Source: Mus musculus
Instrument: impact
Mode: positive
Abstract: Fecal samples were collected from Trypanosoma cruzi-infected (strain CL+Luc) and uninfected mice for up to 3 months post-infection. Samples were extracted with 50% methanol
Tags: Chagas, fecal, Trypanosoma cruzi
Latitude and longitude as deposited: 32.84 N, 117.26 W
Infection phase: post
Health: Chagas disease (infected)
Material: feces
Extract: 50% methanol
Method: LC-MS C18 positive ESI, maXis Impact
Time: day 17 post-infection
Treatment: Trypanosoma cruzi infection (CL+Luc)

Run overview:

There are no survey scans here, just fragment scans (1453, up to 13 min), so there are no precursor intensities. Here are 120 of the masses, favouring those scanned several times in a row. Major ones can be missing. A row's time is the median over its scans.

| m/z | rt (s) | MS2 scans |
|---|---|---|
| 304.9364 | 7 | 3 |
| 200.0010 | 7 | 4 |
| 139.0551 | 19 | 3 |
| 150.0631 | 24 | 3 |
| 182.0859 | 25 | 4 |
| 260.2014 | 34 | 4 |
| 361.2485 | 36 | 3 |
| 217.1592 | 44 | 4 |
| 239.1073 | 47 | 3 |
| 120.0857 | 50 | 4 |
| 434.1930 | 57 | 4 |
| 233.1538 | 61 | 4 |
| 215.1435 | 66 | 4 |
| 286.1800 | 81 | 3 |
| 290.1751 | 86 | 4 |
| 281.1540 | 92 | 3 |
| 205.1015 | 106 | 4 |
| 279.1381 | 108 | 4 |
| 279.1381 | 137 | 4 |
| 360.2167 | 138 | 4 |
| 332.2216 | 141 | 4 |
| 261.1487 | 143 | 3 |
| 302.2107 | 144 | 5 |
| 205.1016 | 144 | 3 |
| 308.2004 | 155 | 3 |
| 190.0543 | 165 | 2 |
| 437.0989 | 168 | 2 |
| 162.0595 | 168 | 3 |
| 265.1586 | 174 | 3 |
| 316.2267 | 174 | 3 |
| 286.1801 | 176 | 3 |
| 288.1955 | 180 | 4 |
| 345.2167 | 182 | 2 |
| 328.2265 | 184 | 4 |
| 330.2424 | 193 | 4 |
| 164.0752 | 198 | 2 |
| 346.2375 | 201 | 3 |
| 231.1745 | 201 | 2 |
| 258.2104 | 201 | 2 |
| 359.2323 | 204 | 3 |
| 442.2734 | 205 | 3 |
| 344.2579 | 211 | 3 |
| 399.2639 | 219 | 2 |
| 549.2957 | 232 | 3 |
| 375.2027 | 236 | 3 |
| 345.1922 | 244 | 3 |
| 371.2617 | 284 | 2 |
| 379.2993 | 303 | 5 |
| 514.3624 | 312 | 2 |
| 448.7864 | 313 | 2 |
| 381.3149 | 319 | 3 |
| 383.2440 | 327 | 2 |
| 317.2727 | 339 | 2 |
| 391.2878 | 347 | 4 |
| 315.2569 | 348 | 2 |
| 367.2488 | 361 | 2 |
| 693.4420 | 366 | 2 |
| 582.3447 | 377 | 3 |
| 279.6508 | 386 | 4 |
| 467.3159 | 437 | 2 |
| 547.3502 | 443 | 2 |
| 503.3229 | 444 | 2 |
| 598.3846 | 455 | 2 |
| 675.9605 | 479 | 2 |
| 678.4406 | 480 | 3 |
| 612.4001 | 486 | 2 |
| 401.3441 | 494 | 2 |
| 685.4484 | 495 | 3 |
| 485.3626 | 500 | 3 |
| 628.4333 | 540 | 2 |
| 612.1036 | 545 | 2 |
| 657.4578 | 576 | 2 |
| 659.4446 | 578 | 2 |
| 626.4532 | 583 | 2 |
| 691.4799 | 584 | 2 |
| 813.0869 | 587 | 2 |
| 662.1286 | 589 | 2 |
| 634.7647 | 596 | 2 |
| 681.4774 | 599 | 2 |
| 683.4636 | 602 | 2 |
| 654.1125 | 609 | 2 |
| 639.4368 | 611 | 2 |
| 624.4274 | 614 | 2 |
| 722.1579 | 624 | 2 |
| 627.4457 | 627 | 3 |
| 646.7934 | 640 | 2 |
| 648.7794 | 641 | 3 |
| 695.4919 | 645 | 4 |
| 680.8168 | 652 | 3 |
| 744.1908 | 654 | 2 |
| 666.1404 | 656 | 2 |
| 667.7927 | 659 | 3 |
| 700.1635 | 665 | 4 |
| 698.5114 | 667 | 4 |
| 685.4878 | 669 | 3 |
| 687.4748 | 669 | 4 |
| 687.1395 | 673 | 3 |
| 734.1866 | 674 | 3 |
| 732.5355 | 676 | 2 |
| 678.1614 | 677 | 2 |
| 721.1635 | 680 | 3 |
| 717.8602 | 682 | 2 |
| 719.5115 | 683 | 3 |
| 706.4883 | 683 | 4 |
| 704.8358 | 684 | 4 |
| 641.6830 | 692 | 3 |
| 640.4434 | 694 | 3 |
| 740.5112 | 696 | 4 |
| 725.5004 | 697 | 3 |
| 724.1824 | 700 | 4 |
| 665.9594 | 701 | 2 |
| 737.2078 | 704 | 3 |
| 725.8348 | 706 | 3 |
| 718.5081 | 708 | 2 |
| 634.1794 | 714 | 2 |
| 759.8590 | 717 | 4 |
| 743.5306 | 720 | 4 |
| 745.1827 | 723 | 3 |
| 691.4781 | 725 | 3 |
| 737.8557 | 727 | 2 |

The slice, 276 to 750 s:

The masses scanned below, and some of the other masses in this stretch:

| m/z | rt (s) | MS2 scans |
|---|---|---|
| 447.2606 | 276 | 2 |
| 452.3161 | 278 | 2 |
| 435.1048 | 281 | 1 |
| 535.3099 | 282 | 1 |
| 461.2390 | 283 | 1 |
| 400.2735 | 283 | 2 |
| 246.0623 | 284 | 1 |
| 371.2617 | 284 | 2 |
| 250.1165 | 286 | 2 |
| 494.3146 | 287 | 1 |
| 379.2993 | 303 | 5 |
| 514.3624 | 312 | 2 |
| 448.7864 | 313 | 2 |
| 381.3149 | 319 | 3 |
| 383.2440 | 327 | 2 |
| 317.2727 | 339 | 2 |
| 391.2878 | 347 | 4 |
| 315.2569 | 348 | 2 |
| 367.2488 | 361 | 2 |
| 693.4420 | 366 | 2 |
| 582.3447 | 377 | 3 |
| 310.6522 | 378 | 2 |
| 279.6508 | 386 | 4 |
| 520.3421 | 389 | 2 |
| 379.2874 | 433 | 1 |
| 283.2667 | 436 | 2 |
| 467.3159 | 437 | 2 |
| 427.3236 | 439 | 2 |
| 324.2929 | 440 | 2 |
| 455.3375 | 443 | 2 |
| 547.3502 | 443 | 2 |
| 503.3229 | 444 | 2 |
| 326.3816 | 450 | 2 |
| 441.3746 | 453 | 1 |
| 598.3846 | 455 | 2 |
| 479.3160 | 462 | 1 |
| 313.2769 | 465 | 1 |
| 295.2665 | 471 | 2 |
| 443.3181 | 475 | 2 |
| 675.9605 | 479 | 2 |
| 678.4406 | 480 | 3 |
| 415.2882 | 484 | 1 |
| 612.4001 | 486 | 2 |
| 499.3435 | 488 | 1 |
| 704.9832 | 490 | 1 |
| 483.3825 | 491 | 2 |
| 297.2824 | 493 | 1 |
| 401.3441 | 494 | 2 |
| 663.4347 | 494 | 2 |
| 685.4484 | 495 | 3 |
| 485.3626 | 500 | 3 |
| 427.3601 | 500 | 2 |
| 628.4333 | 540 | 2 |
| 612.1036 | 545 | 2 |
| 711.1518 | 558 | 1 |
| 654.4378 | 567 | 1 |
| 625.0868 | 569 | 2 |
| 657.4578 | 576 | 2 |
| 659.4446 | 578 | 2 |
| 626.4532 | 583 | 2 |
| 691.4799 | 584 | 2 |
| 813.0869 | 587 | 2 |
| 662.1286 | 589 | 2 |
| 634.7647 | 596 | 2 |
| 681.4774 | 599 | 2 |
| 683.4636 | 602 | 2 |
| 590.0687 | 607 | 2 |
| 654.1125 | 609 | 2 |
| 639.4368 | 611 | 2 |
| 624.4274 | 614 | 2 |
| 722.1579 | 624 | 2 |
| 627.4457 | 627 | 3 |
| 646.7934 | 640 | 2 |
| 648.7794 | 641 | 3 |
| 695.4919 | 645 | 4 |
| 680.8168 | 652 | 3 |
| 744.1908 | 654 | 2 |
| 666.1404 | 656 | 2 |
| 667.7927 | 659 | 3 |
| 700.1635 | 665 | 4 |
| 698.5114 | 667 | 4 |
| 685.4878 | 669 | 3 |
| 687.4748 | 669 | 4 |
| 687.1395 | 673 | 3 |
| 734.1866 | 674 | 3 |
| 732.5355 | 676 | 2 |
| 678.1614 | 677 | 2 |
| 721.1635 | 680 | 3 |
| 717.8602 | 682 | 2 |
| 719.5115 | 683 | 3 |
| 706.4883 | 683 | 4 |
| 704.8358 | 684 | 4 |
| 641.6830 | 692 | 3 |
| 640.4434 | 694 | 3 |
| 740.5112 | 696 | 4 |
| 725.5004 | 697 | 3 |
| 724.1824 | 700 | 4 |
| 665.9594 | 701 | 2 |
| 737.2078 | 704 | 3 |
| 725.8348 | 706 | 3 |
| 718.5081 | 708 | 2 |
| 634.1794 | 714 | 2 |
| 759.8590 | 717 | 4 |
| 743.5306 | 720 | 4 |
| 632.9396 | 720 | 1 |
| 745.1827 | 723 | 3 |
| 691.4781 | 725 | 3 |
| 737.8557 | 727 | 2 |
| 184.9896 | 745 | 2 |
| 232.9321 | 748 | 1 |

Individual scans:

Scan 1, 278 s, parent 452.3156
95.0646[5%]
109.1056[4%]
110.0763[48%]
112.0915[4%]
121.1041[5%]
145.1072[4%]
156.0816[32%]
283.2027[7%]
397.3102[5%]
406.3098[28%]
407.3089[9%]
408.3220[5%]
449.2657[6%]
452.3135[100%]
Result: Ion formula probably C24H42N3O5+. Estimated probability 0.53.
Peak formulas, by exact mass:
- m/z 452.3135 C24H42N3O5+ precursor
- m/z 408.3220 C23H42N3O3+ loss of CO2
- m/z 406.3098 C23H40N3O3+ loss of CH2O2
- m/z 397.3102 C22H41N2O4+ loss of C2HNO
- m/z 283.2027 C15H27N2O3+ loss of C9H15NO2
- m/z 156.0816 C11H10N+
Ranked candidates for C24H41N3O5 [M+H]+:
- O=C(O)CCCCCCCCCCCCCCCCC(=O)NC(Cc1cnc[nH]1)C(=O)O (in silico), p=0.11
- other, p=0.89

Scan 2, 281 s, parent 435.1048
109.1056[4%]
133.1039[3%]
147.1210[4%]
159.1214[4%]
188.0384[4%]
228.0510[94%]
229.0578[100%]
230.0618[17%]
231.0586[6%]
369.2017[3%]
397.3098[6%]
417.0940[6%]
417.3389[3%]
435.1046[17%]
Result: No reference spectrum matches. Tentative formulas, best first: C23H19N2O5S+, score 0.26.

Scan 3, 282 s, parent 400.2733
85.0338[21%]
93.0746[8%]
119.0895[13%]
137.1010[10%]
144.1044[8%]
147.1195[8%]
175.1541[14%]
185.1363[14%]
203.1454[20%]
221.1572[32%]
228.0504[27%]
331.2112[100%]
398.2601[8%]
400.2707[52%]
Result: Composition C21H38NO6+; not identified further.

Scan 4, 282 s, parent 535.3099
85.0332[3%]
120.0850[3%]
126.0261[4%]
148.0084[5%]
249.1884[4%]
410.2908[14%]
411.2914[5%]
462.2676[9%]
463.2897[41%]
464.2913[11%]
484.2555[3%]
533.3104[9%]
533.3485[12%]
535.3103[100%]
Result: Ion C25H47N2O8S+, likely [M+H]+ of C25H46N2O8S; structure open. This scan alone may not settle the call. Estimated probability 0.71.
Peak formulas, by exact mass:
- m/z 535.3103 C25H47N2O8S+ precursor
- m/z 463.2897 C22H43N2O6S+ loss of C3H4O2
- m/z 410.2908 C23H40NO5+ loss of C2H7NO3S
- m/z 148.0084 C4H6NO3S+
- m/z 120.0850 C5H14NS+
Ranked candidates for C25H46N2O8S [M+H]+:
- C[N+](C)(C)CC(CC(=O)[O-])OC(=O)CCCCCCCC=CCCCCCC(=O)NCCS(=O)(=O)O (in silico), p=0.14
- other, p=0.86

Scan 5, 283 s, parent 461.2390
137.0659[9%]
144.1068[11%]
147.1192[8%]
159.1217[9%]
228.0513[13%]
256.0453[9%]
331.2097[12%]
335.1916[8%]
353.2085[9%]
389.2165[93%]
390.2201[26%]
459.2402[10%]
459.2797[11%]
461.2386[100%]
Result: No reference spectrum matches. Formula: undetermined.

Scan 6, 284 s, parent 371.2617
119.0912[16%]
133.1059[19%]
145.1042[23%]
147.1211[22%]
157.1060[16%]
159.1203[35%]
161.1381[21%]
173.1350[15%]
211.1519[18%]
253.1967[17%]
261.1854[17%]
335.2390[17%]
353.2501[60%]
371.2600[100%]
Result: Composition C24H35O3+; not identified further.

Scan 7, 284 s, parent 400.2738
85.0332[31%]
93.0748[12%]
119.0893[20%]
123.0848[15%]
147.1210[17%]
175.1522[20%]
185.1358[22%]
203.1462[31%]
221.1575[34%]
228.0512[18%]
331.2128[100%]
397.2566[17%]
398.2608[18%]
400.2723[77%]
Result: Composition C21H38NO6+; not identified further. This scan alone may not settle the call.

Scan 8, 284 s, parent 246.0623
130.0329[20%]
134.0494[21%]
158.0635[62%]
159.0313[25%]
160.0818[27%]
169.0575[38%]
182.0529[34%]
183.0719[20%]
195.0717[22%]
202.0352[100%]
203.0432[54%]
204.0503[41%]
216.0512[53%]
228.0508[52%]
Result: Ion formula probably C13H12NO2S+. This scan alone may not settle the call. Estimated probability 0.75.
Peak formulas, by exact mass:
- m/z 228.0508 C13H10NOS+ loss of H2O
- m/z 216.0512 C12H10NOS+ loss of CH2O
- m/z 204.0503 C11H10NOS+ loss of C2H2O
- m/z 202.0352 C11H8NOS+ loss of C2H4O
- m/z 130.0329 C5H8NOS+ loss of C8H4O

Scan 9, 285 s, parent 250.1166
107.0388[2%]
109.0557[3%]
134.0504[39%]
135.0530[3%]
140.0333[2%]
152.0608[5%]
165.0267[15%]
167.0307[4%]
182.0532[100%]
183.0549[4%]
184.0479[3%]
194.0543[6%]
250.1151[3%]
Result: Ion formula probably C11H16N5S+. This scan alone may not settle the call. Much of the strong signal is not assigned to this ion.

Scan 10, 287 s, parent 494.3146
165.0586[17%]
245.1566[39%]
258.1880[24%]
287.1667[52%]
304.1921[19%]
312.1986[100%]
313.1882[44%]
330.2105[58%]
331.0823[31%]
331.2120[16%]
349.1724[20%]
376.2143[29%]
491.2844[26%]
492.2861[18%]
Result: Ion formula probably C27H44NO7+. This spectrum alone may not be enough to confirm it.

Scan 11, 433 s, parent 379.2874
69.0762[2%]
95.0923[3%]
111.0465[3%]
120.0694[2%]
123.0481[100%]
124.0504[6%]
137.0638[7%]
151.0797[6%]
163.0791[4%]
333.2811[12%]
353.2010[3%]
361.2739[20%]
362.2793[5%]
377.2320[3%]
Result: Ion C23H39O4+, likely [M+H]+ of C23H38O4; structure open. Much of the strong signal is not assigned to this ion.

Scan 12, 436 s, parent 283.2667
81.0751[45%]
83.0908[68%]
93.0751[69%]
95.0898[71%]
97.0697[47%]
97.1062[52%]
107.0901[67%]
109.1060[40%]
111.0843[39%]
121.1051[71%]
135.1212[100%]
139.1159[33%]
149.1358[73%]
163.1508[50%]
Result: Ion formula probably C18H35O2+. This scan alone may not settle the call. Much of the strong signal is not assigned to this ion.

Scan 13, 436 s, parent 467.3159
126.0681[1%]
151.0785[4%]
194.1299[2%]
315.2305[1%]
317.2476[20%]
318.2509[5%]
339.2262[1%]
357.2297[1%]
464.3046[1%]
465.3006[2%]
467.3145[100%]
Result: Ion formula probably C28H44NaO4+. This scan alone may not settle the call. Estimated probability 0.79.

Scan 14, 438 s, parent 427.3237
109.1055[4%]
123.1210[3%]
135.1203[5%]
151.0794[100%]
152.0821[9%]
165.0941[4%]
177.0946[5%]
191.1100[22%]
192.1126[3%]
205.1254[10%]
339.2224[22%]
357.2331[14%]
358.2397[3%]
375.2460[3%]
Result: Ion C28H43O3+, likely [M+H]+ of C28H42O3; structure open. Much of the strong signal is not assigned to this ion.

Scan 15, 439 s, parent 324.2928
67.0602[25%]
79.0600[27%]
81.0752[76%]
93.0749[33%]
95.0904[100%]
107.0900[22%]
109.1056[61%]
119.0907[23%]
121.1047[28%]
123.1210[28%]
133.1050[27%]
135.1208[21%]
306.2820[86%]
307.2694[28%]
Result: Ion formula probably C20H38NO2+. This scan alone may not settle the call. Much of the strong signal is not assigned to this ion.

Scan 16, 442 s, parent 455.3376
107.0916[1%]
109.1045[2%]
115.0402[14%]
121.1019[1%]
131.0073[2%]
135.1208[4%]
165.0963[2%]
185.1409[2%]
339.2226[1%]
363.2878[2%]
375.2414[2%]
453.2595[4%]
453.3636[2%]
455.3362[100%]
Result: Ion formula probably C24H48NaO6+. This scan alone may not settle the call.

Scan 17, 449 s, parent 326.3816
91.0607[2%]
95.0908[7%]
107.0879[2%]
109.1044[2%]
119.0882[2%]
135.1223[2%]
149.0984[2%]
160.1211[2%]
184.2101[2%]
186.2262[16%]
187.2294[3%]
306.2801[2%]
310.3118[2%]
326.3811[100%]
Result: Ion formula probably C22H48N+.

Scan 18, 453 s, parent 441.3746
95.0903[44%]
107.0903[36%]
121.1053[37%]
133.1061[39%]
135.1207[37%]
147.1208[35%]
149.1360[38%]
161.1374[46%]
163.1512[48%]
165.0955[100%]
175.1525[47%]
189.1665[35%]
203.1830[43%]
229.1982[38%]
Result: Composition C30H49O2+; not identified further. Much of the strong signal is not assigned to this ion.

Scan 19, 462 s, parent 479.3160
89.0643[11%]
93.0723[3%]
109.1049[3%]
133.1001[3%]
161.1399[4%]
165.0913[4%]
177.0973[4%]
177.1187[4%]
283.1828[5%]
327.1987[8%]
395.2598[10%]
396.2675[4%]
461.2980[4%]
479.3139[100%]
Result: Ion formula probably C29H44NaO4+. This scan alone may not settle the call.

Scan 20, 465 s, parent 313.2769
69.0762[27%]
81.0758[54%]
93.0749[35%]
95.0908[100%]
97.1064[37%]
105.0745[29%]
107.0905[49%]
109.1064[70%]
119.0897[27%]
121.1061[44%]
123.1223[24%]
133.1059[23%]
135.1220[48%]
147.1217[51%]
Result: Ion formula probably C19H37O3+. This scan alone may not settle the call. Much of the strong signal is not assigned to this ion.

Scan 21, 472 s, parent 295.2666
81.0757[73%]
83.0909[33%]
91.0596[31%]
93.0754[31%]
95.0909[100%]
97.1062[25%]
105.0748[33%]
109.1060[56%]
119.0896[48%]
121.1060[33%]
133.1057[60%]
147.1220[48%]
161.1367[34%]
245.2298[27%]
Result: Ion formula probably C19H35O2+. Much of the strong signal is not assigned to this ion.

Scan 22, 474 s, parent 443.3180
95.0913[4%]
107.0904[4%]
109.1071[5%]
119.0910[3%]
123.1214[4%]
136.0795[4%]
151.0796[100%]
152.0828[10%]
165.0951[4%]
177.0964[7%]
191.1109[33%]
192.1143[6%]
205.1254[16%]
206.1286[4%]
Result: Ion formula probably C28H43O4+. This scan alone may not settle the call. Much of the strong signal is not assigned to this ion.

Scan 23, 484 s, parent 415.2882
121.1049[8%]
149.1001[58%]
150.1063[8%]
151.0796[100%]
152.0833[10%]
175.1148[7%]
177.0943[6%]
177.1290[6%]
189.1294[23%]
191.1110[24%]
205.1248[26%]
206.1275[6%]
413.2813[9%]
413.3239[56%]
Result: Ion formula probably C24H40NaO4+. Another ion of the same compound would help confirm this. Much of the strong signal is not assigned to this ion.

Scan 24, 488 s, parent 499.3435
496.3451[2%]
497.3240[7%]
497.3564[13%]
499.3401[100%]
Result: Ion formula probably C29H48NaO5+. This scan alone may not settle the call.

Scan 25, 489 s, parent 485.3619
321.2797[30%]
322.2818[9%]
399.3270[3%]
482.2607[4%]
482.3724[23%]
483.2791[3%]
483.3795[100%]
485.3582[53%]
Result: Composition C29H50NaO4+; not identified further. Another ion of the same compound would help confirm this.

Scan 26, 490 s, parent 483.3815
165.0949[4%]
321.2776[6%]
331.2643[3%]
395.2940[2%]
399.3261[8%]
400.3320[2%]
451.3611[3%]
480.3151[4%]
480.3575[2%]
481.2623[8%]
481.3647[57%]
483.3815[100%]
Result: Ion formula probably C30H52NaO3+. This scan alone may not settle the call.

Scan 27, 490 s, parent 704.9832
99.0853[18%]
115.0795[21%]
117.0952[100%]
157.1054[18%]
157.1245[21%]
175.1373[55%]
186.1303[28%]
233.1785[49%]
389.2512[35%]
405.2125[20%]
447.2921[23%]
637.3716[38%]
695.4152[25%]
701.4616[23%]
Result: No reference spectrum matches. Tentative formulas, best first: C18H21BrF2KN4O16+, score 1.00. Top candidate: [M+K]+ of C18H21BrF2N4O16.

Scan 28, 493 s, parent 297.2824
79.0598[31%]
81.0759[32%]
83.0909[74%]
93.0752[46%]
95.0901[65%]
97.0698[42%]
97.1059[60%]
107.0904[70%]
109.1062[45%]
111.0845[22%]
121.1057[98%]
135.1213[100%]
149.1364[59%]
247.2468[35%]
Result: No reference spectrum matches. Formula: undetermined.

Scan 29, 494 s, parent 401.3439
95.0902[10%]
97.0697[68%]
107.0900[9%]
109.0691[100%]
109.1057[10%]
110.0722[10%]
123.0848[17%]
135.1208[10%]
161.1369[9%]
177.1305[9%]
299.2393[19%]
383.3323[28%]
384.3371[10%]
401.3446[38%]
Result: Ion C27H45O2+, likely [M+H]+ of C27H44O2; structure open. Much of the strong signal is not assigned to this ion.

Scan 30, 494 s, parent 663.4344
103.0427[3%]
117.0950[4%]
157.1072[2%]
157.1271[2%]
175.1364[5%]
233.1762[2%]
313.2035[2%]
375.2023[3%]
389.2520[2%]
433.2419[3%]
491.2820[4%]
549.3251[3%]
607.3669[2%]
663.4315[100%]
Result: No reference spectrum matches. Formula: undetermined. Losses from the precursor: C4H8 to 607.3669.

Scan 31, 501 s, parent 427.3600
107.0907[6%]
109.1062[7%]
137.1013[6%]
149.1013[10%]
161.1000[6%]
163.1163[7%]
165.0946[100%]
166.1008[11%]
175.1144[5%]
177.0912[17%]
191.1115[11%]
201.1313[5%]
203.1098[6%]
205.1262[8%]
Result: Ion formula probably C29H47O2+. This scan alone may not settle the call. Much of the strong signal is not assigned to this ion.

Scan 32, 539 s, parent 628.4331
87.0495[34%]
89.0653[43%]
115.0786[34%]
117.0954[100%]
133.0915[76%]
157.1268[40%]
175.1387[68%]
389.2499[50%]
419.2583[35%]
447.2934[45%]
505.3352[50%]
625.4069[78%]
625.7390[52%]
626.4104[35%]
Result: Reads as siloxane background ion. This scan alone may not settle the call. Estimated probability 0.93.

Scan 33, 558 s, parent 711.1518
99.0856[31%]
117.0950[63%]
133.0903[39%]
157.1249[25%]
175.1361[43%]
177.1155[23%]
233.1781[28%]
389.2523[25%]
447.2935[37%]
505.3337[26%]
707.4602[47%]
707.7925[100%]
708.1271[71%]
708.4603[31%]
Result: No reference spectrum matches. Formula: undetermined.

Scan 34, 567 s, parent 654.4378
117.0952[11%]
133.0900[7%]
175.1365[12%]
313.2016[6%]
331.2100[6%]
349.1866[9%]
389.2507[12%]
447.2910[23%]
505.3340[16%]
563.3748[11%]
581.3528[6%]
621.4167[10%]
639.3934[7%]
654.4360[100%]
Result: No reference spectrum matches. Tentative formulas, best first: C32H65NO10P+, score 0.29. Losses from the precursor: C3H9NO2 to 563.3748.

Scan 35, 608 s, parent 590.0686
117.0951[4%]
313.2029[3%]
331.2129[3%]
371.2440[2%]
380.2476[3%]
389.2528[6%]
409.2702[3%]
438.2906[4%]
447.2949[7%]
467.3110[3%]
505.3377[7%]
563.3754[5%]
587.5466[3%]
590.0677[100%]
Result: Reads as inorganic or metal-containing ion. This scan alone may not settle the call. Estimated probability 0.77.

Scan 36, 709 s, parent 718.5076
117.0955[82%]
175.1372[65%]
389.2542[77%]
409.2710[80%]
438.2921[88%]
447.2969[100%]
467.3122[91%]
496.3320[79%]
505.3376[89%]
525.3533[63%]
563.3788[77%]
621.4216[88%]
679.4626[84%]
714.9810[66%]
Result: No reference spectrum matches. Tentative formulas, best first: C38H73NO9P+, score 0.27.

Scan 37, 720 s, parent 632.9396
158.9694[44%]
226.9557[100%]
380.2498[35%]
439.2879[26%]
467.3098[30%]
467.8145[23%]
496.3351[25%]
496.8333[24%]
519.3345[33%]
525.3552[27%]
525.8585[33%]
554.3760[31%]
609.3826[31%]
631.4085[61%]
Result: Reads as inorganic or metal-containing ion. This scan alone may not settle the call. Estimated probability 0.74.

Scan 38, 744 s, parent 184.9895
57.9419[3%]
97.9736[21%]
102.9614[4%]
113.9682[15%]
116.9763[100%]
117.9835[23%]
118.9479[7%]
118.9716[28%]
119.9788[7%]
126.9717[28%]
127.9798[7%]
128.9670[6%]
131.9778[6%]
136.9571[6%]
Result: Reads as inorganic or metal-containing ion. Estimated probability 0.80.

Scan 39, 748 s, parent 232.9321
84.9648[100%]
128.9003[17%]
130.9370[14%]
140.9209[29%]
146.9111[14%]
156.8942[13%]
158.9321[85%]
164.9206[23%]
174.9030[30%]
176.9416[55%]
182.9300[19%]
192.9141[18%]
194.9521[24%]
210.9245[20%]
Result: Reads as inorganic or metal-containing ion. Estimated probability 0.80.

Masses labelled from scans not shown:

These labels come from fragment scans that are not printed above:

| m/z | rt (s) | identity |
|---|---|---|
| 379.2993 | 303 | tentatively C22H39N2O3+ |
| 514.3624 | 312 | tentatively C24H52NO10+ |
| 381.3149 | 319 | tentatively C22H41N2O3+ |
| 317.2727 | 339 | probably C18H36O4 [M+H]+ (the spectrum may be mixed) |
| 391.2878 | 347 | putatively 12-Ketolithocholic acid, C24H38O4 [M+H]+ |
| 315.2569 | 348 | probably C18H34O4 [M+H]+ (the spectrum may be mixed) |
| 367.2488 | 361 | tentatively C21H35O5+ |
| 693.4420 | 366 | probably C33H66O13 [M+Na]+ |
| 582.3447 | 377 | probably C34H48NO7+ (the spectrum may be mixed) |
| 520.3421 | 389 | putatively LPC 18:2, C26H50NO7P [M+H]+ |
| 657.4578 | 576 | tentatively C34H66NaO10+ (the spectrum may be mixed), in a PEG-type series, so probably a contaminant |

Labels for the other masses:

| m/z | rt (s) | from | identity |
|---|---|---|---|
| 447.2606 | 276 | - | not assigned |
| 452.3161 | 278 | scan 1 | tentatively C24H42N3O5+ |
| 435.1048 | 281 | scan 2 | not assigned |
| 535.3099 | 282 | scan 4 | probably C25H46N2O8S [M+H]+ |
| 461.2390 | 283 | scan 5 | not assigned |
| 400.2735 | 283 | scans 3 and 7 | probably C21H38NO6+ |
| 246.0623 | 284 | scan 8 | tentatively C13H12NO2S+ |
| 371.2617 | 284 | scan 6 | probably C24H35O3+ |
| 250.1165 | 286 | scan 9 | tentatively C11H16N5S+ (the spectrum may be mixed) |
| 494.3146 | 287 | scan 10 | tentatively C27H44NO7+ |
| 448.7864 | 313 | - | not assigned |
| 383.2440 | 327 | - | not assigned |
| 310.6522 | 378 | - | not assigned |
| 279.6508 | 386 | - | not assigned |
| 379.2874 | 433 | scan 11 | probably C23H38O4 [M+H]+ (the spectrum may be mixed) |
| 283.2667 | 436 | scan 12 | tentatively C18H35O2+ (the spectrum may be mixed) |
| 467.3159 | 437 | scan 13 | tentatively C28H44NaO4+ |
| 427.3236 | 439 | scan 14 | probably C28H42O3 [M+H]+ (the spectrum may be mixed) |
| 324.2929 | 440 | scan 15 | tentatively C20H38NO2+ (the spectrum may be mixed) |
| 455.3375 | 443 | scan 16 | tentatively C24H48NaO6+ |
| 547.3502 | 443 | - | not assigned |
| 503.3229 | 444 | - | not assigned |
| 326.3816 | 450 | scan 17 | tentatively C22H48N+ |
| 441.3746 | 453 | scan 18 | probably C30H49O2+ (the spectrum may be mixed) |
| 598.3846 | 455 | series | probably an ethoxylated polymer, one of a series 44.026 Da apart in neutral mass |
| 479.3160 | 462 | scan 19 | tentatively C29H44NaO4+ |
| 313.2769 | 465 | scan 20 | tentatively C19H37O3+ (the spectrum may be mixed) |
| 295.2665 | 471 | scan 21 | tentatively C19H35O2+ (the spectrum may be mixed) |
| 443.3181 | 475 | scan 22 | tentatively C28H43O4+ (the spectrum may be mixed) |
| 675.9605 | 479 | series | probably an ethoxylated polymer, one of a series 44.026 Da apart in neutral mass |
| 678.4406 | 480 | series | probably an ethoxylated polymer, one of a series 44.026 Da apart in neutral mass |
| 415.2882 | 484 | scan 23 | tentatively C24H40NaO4+ (the spectrum may be mixed) |
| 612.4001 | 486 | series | probably an ethoxylated polymer, one of a series 44.026 Da apart in neutral mass |
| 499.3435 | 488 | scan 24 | tentatively C29H48NaO5+ |
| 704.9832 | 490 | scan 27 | not assigned |
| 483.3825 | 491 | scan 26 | tentatively C30H52NaO3+ |
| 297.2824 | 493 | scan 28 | not assigned |
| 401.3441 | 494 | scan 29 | probably C27H44O2 [M+H]+ (the spectrum may be mixed) |
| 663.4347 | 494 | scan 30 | not assigned |
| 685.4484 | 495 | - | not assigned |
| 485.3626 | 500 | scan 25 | probably C29H50NaO4+ |
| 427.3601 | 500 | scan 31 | tentatively C29H47O2+ (the spectrum may be mixed) |
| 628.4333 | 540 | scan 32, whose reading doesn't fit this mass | probably an ethoxylated polymer, one of a series 44.026 Da apart in neutral mass |
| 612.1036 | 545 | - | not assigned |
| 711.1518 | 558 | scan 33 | not assigned |
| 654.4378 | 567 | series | probably an ethoxylated polymer, one of a series 44.026 Da apart in neutral mass |
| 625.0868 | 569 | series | probably an ethoxylated polymer, one of a series 44.026 Da apart in neutral mass |
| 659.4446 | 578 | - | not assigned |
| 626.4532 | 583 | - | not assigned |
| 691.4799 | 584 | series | probably an ethoxylated polymer, one of a series 44.026 Da apart in neutral mass |
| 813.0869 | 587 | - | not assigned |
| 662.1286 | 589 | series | probably an ethoxylated polymer, one of a series 44.026 Da apart in neutral mass |
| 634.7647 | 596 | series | probably an ethoxylated polymer, one of a series 44.026 Da apart in neutral mass |
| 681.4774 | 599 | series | probably an ethoxylated polymer, one of a series 44.026 Da apart in neutral mass |
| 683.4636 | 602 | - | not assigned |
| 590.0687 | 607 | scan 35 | probably an inorganic or metal-containing ion |
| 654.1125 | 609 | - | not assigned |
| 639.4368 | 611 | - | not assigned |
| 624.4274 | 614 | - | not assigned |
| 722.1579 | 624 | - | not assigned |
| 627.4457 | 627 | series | probably an ethoxylated polymer, one of a series 44.026 Da apart in neutral mass |
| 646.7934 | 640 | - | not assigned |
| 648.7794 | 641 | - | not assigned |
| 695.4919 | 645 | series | probably an ethoxylated polymer, one of a series 44.026 Da apart in neutral mass |
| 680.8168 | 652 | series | probably an ethoxylated polymer, one of a series 44.026 Da apart in neutral mass |
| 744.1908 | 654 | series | probably an ethoxylated polymer, one of a series 44.026 Da apart in neutral mass |
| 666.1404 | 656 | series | probably an ethoxylated polymer, one of a series 44.026 Da apart in neutral mass |
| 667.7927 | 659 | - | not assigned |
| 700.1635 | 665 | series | probably an ethoxylated polymer, one of a series 44.026 Da apart in neutral mass |
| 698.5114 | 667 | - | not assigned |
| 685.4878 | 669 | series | probably an ethoxylated polymer, one of a series 44.026 Da apart in neutral mass |
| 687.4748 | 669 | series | probably an ethoxylated polymer, one of a series 44.026 Da apart in neutral mass |
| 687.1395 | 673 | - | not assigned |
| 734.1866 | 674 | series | probably an ethoxylated polymer, one of a series 44.026 Da apart in neutral mass |
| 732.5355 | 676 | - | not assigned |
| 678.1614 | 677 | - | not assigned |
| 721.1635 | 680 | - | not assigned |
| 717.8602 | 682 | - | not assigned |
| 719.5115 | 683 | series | probably an ethoxylated polymer, one of a series 44.026 Da apart in neutral mass |
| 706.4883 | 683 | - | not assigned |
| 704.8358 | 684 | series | probably an ethoxylated polymer, one of a series 44.026 Da apart in neutral mass |
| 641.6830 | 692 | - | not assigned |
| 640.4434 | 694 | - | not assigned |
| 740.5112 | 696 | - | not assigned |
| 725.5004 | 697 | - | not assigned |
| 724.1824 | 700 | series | probably an ethoxylated polymer, one of a series 44.026 Da apart in neutral mass |
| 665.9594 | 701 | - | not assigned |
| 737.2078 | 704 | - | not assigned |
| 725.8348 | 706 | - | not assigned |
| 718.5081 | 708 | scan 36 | not assigned |
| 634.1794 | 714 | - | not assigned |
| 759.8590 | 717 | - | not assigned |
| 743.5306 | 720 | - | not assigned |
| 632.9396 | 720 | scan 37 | probably an inorganic or metal-containing ion |
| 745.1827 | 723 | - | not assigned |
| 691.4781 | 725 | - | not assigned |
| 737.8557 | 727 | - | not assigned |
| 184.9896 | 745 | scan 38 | probably an inorganic or metal-containing ion |
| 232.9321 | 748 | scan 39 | probably an inorganic or metal-containing ion |